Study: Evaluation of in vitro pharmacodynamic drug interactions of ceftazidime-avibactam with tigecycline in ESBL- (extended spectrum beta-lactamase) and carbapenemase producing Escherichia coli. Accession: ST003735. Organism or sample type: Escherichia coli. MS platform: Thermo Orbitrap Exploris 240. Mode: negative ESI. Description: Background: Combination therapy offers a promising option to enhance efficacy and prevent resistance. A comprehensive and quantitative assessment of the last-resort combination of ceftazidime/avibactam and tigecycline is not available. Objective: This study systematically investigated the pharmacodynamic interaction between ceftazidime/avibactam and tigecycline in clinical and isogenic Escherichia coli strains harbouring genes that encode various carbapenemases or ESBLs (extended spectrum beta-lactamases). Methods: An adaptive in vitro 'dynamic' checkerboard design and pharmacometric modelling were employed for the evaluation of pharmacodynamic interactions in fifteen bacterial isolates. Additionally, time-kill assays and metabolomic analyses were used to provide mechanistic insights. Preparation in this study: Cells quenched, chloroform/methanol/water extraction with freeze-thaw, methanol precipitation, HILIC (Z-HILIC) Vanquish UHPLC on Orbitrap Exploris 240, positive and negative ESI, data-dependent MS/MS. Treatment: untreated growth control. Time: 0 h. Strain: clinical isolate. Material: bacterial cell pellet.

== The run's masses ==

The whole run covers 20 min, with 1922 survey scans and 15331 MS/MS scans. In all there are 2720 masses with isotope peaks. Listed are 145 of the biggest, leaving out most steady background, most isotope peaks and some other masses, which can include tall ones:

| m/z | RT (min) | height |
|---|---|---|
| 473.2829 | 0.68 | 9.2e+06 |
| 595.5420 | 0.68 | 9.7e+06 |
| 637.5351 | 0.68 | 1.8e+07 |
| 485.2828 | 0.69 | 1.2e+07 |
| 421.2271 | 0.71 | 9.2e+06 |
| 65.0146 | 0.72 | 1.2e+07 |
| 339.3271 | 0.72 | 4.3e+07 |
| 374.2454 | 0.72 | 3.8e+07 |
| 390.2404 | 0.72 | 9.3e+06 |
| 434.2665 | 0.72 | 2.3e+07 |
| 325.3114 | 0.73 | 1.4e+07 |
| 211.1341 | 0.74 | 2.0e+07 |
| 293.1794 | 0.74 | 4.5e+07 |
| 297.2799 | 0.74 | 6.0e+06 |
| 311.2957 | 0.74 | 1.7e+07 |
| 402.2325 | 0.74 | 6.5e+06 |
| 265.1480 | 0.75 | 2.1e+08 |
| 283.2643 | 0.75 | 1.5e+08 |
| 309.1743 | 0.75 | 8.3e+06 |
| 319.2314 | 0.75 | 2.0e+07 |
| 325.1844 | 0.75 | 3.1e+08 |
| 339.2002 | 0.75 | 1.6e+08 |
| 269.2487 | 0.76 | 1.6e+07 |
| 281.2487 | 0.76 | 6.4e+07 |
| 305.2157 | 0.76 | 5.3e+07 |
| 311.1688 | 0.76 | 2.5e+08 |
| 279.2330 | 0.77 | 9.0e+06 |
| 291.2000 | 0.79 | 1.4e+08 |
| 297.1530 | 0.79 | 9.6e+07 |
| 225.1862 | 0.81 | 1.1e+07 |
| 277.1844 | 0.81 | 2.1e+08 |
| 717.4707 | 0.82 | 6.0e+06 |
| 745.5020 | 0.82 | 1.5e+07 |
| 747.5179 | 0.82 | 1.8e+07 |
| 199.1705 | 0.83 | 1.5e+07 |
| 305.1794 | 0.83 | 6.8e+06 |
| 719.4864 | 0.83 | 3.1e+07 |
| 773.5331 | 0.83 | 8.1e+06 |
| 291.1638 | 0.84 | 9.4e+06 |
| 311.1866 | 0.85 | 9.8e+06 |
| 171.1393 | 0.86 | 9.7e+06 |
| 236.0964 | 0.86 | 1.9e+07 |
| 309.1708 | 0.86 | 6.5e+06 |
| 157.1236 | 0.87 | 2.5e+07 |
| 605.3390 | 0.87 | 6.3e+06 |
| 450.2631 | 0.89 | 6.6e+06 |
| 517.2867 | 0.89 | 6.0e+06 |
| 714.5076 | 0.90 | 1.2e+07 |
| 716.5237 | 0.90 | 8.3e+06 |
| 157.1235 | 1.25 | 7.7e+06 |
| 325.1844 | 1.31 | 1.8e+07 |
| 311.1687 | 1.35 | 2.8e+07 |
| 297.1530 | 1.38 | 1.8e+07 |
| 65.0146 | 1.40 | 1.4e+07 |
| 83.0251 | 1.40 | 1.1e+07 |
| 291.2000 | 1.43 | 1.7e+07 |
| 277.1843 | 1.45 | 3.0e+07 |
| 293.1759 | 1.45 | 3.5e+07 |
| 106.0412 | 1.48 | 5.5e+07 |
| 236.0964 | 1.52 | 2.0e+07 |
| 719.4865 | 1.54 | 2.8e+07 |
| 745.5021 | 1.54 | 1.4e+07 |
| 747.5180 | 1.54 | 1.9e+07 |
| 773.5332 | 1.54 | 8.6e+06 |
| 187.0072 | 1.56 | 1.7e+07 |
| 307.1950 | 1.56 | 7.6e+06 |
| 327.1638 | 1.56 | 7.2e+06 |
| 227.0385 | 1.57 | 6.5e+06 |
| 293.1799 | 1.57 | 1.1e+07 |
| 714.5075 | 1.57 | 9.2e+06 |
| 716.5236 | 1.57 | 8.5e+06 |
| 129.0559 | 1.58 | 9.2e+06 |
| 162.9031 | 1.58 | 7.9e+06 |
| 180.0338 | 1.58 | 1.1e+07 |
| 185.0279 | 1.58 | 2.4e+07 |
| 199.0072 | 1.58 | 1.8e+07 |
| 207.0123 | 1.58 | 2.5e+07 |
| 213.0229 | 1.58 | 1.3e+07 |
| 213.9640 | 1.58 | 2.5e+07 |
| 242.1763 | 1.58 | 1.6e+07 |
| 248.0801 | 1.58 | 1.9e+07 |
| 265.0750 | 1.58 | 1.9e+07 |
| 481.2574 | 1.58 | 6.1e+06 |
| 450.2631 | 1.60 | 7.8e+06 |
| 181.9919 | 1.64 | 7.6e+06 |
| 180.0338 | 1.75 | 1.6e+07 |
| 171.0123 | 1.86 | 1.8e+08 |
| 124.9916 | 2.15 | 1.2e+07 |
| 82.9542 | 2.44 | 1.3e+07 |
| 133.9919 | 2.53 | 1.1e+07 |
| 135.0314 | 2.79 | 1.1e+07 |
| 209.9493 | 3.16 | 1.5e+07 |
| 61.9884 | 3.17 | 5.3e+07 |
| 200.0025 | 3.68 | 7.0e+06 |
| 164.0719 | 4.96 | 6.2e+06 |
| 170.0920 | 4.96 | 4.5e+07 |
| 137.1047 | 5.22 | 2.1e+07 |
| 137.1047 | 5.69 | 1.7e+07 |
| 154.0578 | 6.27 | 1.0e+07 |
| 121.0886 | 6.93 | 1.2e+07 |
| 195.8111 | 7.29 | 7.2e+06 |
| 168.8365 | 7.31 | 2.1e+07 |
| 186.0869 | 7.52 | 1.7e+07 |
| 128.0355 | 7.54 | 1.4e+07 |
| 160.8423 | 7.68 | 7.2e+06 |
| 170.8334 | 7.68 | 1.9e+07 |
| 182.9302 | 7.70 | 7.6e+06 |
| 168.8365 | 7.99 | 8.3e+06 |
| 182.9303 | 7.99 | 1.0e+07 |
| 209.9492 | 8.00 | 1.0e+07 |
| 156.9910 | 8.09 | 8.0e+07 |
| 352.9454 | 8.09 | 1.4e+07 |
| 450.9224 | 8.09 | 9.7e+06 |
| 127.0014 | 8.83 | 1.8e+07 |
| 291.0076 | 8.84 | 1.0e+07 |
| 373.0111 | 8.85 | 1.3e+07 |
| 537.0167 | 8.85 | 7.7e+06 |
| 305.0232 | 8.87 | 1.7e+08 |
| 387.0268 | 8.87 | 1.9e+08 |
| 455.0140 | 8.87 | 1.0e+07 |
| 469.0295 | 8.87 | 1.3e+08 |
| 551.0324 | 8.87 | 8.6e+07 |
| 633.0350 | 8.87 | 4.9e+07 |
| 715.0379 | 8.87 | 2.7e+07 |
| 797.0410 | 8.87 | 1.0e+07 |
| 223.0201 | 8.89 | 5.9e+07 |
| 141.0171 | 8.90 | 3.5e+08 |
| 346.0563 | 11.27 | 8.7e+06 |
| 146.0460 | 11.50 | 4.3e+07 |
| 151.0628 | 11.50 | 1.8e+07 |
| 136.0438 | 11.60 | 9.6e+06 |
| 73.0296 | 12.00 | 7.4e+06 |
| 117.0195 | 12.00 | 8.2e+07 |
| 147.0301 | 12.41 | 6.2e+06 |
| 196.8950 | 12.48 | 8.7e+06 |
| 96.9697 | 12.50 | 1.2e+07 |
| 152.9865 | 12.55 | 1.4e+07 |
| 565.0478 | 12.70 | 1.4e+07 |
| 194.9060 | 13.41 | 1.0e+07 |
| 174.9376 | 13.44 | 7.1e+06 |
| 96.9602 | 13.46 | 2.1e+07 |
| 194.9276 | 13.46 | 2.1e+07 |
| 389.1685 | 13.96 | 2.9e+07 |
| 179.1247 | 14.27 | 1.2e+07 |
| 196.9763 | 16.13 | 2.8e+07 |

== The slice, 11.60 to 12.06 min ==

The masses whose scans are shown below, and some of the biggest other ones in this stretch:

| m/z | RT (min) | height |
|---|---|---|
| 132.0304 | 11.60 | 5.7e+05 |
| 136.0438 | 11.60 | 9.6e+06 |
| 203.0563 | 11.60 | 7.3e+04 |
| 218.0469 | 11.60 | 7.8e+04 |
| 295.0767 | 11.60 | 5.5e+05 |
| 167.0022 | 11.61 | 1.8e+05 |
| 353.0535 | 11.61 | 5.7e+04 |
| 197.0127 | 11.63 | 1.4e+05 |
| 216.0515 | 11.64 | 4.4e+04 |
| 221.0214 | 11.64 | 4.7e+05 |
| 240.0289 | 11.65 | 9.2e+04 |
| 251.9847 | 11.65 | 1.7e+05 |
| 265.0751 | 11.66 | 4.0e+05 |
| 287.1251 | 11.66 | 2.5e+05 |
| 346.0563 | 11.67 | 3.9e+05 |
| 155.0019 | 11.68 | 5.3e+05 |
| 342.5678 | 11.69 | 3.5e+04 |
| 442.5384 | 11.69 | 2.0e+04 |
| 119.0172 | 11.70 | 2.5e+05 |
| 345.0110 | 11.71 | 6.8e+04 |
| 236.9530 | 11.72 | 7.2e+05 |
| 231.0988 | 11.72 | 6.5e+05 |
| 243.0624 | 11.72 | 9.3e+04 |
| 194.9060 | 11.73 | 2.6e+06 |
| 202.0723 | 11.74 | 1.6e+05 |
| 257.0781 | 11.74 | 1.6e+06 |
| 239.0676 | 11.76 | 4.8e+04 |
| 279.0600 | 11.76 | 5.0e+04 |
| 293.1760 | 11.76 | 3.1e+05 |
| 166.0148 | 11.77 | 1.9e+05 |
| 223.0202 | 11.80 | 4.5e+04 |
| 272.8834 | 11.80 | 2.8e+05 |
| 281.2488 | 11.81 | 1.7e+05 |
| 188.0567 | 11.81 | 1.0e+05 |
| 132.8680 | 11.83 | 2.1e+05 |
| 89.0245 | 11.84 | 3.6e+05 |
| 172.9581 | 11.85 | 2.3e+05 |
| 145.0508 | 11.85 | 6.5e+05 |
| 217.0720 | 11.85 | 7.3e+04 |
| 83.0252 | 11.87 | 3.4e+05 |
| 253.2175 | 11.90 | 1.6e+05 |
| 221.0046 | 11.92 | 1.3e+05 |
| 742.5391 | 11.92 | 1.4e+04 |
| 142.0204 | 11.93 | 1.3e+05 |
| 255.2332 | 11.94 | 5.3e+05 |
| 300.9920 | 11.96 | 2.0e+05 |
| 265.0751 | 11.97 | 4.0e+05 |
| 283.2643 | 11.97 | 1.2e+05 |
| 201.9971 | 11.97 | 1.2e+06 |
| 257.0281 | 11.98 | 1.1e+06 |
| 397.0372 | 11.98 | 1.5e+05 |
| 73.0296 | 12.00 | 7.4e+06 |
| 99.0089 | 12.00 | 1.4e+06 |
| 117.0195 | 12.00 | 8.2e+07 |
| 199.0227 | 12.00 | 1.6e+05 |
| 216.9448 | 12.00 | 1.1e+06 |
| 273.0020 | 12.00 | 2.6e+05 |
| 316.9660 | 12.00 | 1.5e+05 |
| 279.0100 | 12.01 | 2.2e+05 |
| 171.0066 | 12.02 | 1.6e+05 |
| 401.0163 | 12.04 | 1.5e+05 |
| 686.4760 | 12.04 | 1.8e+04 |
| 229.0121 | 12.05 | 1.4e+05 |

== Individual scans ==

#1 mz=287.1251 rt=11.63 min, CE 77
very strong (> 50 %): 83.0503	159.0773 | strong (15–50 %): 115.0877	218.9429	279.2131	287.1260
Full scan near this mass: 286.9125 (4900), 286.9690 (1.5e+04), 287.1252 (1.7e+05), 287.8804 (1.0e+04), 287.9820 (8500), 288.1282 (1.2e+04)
Best ion formula, uncertain: C12H19N2O6-.
Fragment ions: 287.1260 precursor | 159.0773 C6H11N2O3- | 115.0877 C5H11N2O- | 83.0503 C5H7O-
Possible structures for C12H20N2O6 [M-H]- (probability): CNC(CC(=O)O)CC(=O)NC(CC(C)=O)CC(=O)O, p=0.37 | 6-[2-(5-carboxypentanoyl)hydrazinyl]-6-oxohexanoic acid, O=C(O)CCCCC(=O)NNC(=O)CCCCC(=O)O, p=0.03 | other, p=0.60

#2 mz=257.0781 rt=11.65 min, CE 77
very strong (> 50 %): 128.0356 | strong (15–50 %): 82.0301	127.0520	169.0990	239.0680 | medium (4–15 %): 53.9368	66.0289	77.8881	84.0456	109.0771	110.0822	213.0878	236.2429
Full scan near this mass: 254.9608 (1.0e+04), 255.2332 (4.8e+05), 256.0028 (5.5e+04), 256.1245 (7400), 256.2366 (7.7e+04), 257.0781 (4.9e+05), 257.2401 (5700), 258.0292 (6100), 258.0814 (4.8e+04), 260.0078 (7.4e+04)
The ion is C10H13N2O6-.
Fragment ions: 239.0680 C10H11N2O5- (loss of H2O) | 213.0878 C9H13N2O4- (loss of CO2) | 169.0990 C8H13N2O2- (loss of C2O4) | 128.0356 C5H6NO3- | 127.0520 C5H7N2O2- | 109.0771 C6H9N2- | 84.0456 C4H6NO- | 82.0301 C4H4NO-

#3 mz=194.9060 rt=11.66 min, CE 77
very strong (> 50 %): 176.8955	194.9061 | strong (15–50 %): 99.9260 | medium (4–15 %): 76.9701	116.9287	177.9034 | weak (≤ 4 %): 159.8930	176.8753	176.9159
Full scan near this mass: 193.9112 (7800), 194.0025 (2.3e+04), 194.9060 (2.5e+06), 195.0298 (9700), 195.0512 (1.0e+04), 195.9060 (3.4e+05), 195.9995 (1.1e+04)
Reads as inorganic or metal-containing ion.

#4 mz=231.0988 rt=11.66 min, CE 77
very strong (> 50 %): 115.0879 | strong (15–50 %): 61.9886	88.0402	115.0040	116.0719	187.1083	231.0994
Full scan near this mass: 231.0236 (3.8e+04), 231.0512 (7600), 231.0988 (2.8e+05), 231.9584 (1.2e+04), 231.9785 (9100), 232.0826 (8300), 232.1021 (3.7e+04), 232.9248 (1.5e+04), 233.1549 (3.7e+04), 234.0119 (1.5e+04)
The ion is C9H15N2O5-. Class: Carboxylic acids and derivatives.
Fragment ions: 231.0994 precursor | 187.1083 C8H15N2O3- (loss of CO2) | 116.0719 C5H10NO2- | 115.0879 C5H11N2O- | 115.0040 C4H3O4- | 88.0402 C3H6NO2-

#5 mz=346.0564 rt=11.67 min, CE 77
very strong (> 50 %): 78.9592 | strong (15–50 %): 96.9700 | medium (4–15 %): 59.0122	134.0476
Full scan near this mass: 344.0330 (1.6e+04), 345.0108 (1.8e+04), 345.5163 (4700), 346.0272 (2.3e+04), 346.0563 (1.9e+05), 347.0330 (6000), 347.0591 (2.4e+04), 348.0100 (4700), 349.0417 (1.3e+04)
[M-H]- of C10H14N5O7P, probably adenosine 5'-monophosphate, Nc1ncnc2c1ncn2C1OC(COP(=O)(O)O)C(O)C1O. Class: Purine nucleotides.
Fragment ions: 134.0476 C5H4N5- deprotonated adenine | 96.9700 H2O4P- dihydrogen phosphate | 78.9592 O3P- metaphosphate
Possible structures for C10H14N5O7P [M-H]- (probability): adenosine 5'-monophosphate, Nc1ncnc2c1ncn2C1OC(COP(=O)(O)O)C(O)C1O, p=0.85 | other, p=0.15

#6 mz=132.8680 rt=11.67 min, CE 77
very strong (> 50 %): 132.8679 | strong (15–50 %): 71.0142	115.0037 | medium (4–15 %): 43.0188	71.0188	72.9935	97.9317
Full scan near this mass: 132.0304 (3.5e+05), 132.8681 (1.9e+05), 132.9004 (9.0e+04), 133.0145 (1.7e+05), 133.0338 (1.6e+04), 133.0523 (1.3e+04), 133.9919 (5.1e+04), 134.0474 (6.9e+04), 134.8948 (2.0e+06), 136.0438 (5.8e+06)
No annotation. The spectrum may be mixed.

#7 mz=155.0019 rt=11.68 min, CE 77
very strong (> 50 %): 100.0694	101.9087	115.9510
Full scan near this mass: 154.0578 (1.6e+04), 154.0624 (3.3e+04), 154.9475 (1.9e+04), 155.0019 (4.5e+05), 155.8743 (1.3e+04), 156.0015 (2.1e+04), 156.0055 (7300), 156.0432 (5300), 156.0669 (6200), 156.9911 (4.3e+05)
Best ion formula, uncertain: C3H7O5S-. This scan alone may not settle the call. Much of the strong signal is not assigned to this ion.

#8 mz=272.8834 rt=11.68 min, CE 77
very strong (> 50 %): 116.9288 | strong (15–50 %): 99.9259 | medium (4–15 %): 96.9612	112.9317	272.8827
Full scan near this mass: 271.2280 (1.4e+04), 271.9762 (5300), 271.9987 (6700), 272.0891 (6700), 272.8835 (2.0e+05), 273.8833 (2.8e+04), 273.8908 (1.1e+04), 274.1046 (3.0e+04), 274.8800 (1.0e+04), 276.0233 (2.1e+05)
Reads as inorganic or metal-containing ion.

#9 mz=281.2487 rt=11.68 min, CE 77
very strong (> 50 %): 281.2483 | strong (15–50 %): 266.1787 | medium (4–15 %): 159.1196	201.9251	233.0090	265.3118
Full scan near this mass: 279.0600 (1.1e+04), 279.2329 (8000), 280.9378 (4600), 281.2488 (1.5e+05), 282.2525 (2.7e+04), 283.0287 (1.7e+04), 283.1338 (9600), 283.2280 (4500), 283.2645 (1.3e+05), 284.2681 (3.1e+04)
The ion is C18H33O2-.

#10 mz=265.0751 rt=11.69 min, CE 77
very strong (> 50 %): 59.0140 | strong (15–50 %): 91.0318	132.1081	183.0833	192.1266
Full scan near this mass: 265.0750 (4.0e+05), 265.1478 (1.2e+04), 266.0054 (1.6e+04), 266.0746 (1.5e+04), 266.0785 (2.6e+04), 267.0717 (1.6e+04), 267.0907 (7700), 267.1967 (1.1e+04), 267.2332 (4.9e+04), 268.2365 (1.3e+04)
The ion is C10H17O6S-. This scan alone may not settle the call.
Fragment ions: 59.0140 C2H3O2-

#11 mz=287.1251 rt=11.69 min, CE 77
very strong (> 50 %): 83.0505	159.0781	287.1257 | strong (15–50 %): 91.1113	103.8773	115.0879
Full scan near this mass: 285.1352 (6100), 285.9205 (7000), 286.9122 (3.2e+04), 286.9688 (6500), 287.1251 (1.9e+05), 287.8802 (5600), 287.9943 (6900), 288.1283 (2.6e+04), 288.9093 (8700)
Likely formula C12H20N2O6 ([M-H]-, ion C12H19N2O6-).
Fragment ions: 287.1257 precursor | 159.0781 C6H11N2O3- | 115.0879 C5H11N2O- | 83.0505 C5H7O-
Possible structures for C12H20N2O6 [M-H]- (probability): CNC(CC(=O)O)CC(=O)NC(CC(C)=O)CC(=O)O, p=0.37 | 6-[2-(5-carboxypentanoyl)hydrazinyl]-6-oxohexanoic acid, O=C(O)CCCCC(=O)NNC(=O)CCCCC(=O)O, p=0.07 | CCC(NC(=O)CCC(C)C(=O)O)C(=O)NCC(=O)O, p=0.03 | other, p=0.53

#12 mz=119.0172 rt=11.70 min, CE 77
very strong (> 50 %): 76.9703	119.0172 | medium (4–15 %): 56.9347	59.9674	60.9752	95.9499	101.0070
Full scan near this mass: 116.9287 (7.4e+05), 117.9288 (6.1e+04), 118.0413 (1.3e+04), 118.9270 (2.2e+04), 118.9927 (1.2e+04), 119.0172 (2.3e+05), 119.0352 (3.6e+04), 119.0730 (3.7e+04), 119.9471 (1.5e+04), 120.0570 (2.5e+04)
Best ion formula, uncertain: C4H7O2S-.
Fragment ions: 119.0172 precursor | 101.0070 C4H5OS- (loss of H2O) | 76.9703 CHO2S- (loss of C3H6) | 60.9752 CHOS- (loss of C3H6O)

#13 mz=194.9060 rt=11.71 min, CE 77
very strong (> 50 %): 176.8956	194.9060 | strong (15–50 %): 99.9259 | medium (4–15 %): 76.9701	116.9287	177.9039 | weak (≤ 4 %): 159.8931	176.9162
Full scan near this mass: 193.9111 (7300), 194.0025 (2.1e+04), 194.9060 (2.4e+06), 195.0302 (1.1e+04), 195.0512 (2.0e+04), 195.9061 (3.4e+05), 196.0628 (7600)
Reads as inorganic or metal-containing ion.

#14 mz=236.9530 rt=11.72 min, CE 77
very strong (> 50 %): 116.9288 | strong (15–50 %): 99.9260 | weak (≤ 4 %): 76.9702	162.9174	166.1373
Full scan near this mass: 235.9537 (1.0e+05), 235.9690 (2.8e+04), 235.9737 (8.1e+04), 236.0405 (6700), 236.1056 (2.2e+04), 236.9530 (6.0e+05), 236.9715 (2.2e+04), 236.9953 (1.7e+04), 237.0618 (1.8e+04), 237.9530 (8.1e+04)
Reads as metal adduct ion.

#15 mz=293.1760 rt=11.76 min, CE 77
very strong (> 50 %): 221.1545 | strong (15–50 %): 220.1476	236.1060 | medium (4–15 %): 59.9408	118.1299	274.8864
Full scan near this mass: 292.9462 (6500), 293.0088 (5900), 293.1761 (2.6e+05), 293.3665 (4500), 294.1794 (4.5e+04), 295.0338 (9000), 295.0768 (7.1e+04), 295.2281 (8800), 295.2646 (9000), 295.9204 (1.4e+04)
Formula only (level 4): ion C17H25O4-; adduct uncertain.
Fragment ions: 236.1060 C13H16O4-• | 221.1545 C14H21O2- (loss of C3H4O2) | 220.1476 C14H20O2-•

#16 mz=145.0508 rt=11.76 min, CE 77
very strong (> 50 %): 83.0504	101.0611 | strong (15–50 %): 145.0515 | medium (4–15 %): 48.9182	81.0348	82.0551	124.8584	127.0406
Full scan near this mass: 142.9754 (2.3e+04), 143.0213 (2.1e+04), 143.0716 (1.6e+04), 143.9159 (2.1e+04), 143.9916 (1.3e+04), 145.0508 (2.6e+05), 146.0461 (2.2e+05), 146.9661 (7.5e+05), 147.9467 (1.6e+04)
The ion is C6H9O4-. Class: Fatty Acyls.
Fragment ions: 145.0515 precursor | 127.0406 C6H7O3- (loss of H2O) | 101.0611 C5H9O2- (loss of CO2) | 83.0504 C5H7O- (loss of CH2O3) | 81.0348 C5H5O- (loss of CH2O2 + H2O)

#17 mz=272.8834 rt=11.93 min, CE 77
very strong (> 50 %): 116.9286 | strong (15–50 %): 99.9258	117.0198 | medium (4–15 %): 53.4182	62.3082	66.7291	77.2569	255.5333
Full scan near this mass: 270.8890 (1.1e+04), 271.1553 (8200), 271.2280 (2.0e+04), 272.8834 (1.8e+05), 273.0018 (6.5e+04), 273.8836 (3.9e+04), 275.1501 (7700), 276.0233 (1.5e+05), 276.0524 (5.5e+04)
Reads as inorganic or metal-containing ion.

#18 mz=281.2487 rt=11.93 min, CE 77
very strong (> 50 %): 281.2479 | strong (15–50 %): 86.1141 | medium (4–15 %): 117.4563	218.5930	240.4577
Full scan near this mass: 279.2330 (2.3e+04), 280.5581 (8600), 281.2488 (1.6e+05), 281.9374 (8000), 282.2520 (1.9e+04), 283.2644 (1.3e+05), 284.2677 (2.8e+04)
The ion is C18H33O2-. This scan alone may not settle the call.

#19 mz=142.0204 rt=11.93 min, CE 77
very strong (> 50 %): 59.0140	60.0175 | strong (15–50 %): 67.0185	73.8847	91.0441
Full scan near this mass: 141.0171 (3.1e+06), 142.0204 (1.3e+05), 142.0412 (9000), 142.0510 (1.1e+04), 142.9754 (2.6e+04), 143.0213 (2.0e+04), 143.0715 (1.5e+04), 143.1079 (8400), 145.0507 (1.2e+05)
No annotation.

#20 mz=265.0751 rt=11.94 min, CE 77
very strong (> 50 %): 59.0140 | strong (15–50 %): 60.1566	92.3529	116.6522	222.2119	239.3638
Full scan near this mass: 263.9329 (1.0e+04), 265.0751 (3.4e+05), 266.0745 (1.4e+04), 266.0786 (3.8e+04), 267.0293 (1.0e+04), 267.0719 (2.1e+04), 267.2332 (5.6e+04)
The ion is C10H17O6S-. This scan alone may not settle the call. Much of the strong signal is not assigned to this ion.

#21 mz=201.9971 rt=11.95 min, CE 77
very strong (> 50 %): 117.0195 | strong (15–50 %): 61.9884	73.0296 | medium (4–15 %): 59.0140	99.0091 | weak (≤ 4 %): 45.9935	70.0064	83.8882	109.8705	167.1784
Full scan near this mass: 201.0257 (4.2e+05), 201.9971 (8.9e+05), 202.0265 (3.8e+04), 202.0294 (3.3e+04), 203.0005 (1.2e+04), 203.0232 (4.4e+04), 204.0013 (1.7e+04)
Not annotated.

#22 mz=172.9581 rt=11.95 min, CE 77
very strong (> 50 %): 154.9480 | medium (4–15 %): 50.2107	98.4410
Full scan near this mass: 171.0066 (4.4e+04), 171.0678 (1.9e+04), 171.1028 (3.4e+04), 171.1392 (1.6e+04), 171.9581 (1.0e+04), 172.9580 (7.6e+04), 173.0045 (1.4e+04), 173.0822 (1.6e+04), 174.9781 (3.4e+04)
The ion is C2H5O5S2-. This scan alone may not settle the call.
Fragment ions: 154.9480 C2H3O4S2- (loss of H2O)

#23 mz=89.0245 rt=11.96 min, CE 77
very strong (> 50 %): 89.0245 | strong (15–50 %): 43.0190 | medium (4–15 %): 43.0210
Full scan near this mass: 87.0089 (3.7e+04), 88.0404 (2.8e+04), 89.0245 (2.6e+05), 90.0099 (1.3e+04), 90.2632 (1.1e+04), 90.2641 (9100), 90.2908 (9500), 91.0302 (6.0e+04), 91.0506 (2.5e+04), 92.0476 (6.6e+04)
The ion is C3H5O3-. This scan alone may not settle the call.
Fragment ions: 89.0245 precursor | 43.0190 C2H3O- (loss of CH2O2)

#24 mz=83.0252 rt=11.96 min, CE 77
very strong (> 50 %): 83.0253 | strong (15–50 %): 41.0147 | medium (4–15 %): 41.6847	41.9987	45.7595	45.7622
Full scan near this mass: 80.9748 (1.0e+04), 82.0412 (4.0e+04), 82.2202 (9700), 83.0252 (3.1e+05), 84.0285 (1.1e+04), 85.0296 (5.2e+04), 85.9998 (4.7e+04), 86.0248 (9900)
Likely formula C3H4N2O ([M-H]-, ion C3H3N2O-).
Fragment ions: 83.0253 precursor | 41.9987 CNO- (loss of C2H3N)
Possible structures for C3H4N2O [M-H]- (probability): N-cyanoacetamide, CC(=O)NC#N, p=0.35 | other, p=0.65

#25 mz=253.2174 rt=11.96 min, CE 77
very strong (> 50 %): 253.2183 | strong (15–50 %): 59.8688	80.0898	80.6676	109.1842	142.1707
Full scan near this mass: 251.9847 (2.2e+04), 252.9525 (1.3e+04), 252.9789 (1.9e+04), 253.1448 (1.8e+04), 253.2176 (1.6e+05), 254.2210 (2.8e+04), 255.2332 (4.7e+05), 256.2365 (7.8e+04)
The ion is C16H29O2-. This scan alone may not settle the call.

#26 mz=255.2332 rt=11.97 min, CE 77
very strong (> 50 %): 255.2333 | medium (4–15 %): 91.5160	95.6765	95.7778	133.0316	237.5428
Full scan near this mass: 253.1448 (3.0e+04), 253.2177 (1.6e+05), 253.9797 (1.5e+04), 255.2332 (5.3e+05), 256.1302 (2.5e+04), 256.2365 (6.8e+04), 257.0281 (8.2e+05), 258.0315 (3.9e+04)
Best ion formula, uncertain: C16H31O2-. This scan alone may not settle the call.

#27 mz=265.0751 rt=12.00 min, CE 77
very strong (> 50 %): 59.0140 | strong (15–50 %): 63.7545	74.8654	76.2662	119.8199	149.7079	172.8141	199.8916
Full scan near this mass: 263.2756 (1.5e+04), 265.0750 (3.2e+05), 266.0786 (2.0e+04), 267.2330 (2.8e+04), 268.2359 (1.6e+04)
The ion is C10H17O6S-. This scan alone may not settle the call. Much of the strong signal is not assigned to this ion.

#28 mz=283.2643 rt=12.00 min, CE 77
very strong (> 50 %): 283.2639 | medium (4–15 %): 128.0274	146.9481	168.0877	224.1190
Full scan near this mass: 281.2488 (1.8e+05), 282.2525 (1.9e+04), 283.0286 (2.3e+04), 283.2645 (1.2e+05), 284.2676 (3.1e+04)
Best ion formula, uncertain: C18H35O2-.

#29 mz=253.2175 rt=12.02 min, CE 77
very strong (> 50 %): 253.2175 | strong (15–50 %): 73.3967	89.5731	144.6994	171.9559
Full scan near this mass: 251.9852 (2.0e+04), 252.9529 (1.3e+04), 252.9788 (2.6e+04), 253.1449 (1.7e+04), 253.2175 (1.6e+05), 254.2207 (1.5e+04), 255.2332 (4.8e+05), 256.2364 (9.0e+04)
Best ion formula, uncertain: C16H29O2-. This scan alone may not settle the call.

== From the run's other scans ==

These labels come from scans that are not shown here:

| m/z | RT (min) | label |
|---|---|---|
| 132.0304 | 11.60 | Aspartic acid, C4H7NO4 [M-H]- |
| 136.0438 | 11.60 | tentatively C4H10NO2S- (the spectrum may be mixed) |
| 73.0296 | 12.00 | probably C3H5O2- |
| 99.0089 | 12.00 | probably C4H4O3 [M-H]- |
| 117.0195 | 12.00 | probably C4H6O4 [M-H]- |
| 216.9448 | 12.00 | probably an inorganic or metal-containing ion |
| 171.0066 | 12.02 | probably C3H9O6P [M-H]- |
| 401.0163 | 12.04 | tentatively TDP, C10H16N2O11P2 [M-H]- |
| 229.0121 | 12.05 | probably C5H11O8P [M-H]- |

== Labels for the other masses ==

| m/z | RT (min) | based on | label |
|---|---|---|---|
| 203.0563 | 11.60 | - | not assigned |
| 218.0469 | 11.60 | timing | probably [M-H+CH3COONa]- of the molecule that gives 136.0438 (tentatively C4H11NO2S) |
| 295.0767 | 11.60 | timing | probably [2M+Na-2H]- of the molecule that gives 136.0438 (tentatively C4H11NO2S) |
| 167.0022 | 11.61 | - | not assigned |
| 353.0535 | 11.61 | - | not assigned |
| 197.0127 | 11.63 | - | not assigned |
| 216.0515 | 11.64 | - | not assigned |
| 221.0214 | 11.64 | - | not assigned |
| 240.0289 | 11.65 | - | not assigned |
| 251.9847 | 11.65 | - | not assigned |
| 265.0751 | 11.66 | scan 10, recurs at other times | probably C10H17O6S- (perhaps background, or a peak's tail) |
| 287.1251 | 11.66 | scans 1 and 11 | probably C12H20N2O6 [M-H]- |
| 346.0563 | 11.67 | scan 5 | likely adenosine 5'-monophosphate, C10H14N5O7P [M-H]- |
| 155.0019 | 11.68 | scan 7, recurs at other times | tentatively C3H7O5S- (the spectrum may be mixed) (perhaps background, or a peak's tail) |
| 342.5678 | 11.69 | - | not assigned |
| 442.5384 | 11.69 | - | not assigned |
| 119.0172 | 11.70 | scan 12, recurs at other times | tentatively C4H7O2S- (perhaps background, or a peak's tail) |
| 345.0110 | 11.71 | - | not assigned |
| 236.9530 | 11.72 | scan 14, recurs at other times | probably a metal adduct ion (perhaps background, or a peak's tail) |
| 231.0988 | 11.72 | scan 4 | C9H15N2O5- |
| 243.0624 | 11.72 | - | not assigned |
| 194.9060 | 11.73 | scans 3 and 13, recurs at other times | probably an inorganic or metal-containing ion (perhaps background, or a peak's tail) |
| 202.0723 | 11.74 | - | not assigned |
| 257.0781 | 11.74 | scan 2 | C10H13N2O6- |
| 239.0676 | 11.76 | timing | probably an in-source fragment of the molecule that gives 257.0781 (C10H13N2O6-) |
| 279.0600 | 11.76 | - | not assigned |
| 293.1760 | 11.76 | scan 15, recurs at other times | C17H25O4- (perhaps background, or a peak's tail) |
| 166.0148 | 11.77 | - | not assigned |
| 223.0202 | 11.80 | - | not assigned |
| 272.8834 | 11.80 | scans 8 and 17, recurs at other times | probably an inorganic or metal-containing ion (perhaps background, or a peak's tail) |
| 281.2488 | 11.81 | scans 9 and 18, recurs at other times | probably C18H33O2- (perhaps background, or a peak's tail) |
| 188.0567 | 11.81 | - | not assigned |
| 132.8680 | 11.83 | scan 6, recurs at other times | not assigned (perhaps background, or a peak's tail) |
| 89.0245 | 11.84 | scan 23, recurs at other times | probably C3H5O3- (perhaps background, or a peak's tail) |
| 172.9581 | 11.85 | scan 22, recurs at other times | probably C2H5O5S2- (perhaps background, or a peak's tail) |
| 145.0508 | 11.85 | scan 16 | C6H9O4- |
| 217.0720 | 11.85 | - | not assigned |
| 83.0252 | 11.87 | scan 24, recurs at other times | probably C3H4N2O [M-H]- (perhaps background, or a peak's tail) |
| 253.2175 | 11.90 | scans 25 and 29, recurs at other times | probably C16H29O2- (perhaps background, or a peak's tail) |
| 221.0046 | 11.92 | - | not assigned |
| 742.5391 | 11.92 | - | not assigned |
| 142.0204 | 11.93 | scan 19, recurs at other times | not assigned (perhaps background, or a peak's tail) |
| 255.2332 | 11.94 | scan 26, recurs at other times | tentatively C16H31O2- (perhaps background, or a peak's tail) |
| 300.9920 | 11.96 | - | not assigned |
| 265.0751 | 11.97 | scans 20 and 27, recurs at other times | probably C10H17O6S- (the spectrum may be mixed) (perhaps background, or a peak's tail) |
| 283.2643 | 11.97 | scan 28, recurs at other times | tentatively C18H35O2- (perhaps background, or a peak's tail) |
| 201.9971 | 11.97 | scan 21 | not assigned |
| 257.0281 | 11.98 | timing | probably [2M+Na-2H]- of the molecule that gives 117.0195 (C4H6O4) |
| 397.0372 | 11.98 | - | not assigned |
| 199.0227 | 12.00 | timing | probably [M-H+CH3COONa]- of the molecule that gives 117.0195 (C4H6O4) |
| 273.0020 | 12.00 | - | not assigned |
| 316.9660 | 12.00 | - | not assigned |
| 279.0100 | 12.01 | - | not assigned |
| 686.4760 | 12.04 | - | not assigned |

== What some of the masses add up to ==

- At 11.60 min, 3 masses probably come from one molecule, C4H11NO2S: 136.0438 [M-H]-, 218.0469 [M-H+CH3COONa]- and 295.0767 [2M+Na-2H]-.
- At 12.00 min, 3 masses probably come from one molecule, C4H6O4: 117.0195 [M-H]-, 199.0227 [M-H+CH3COONa]- and 257.0281 [2M+Na-2H]-.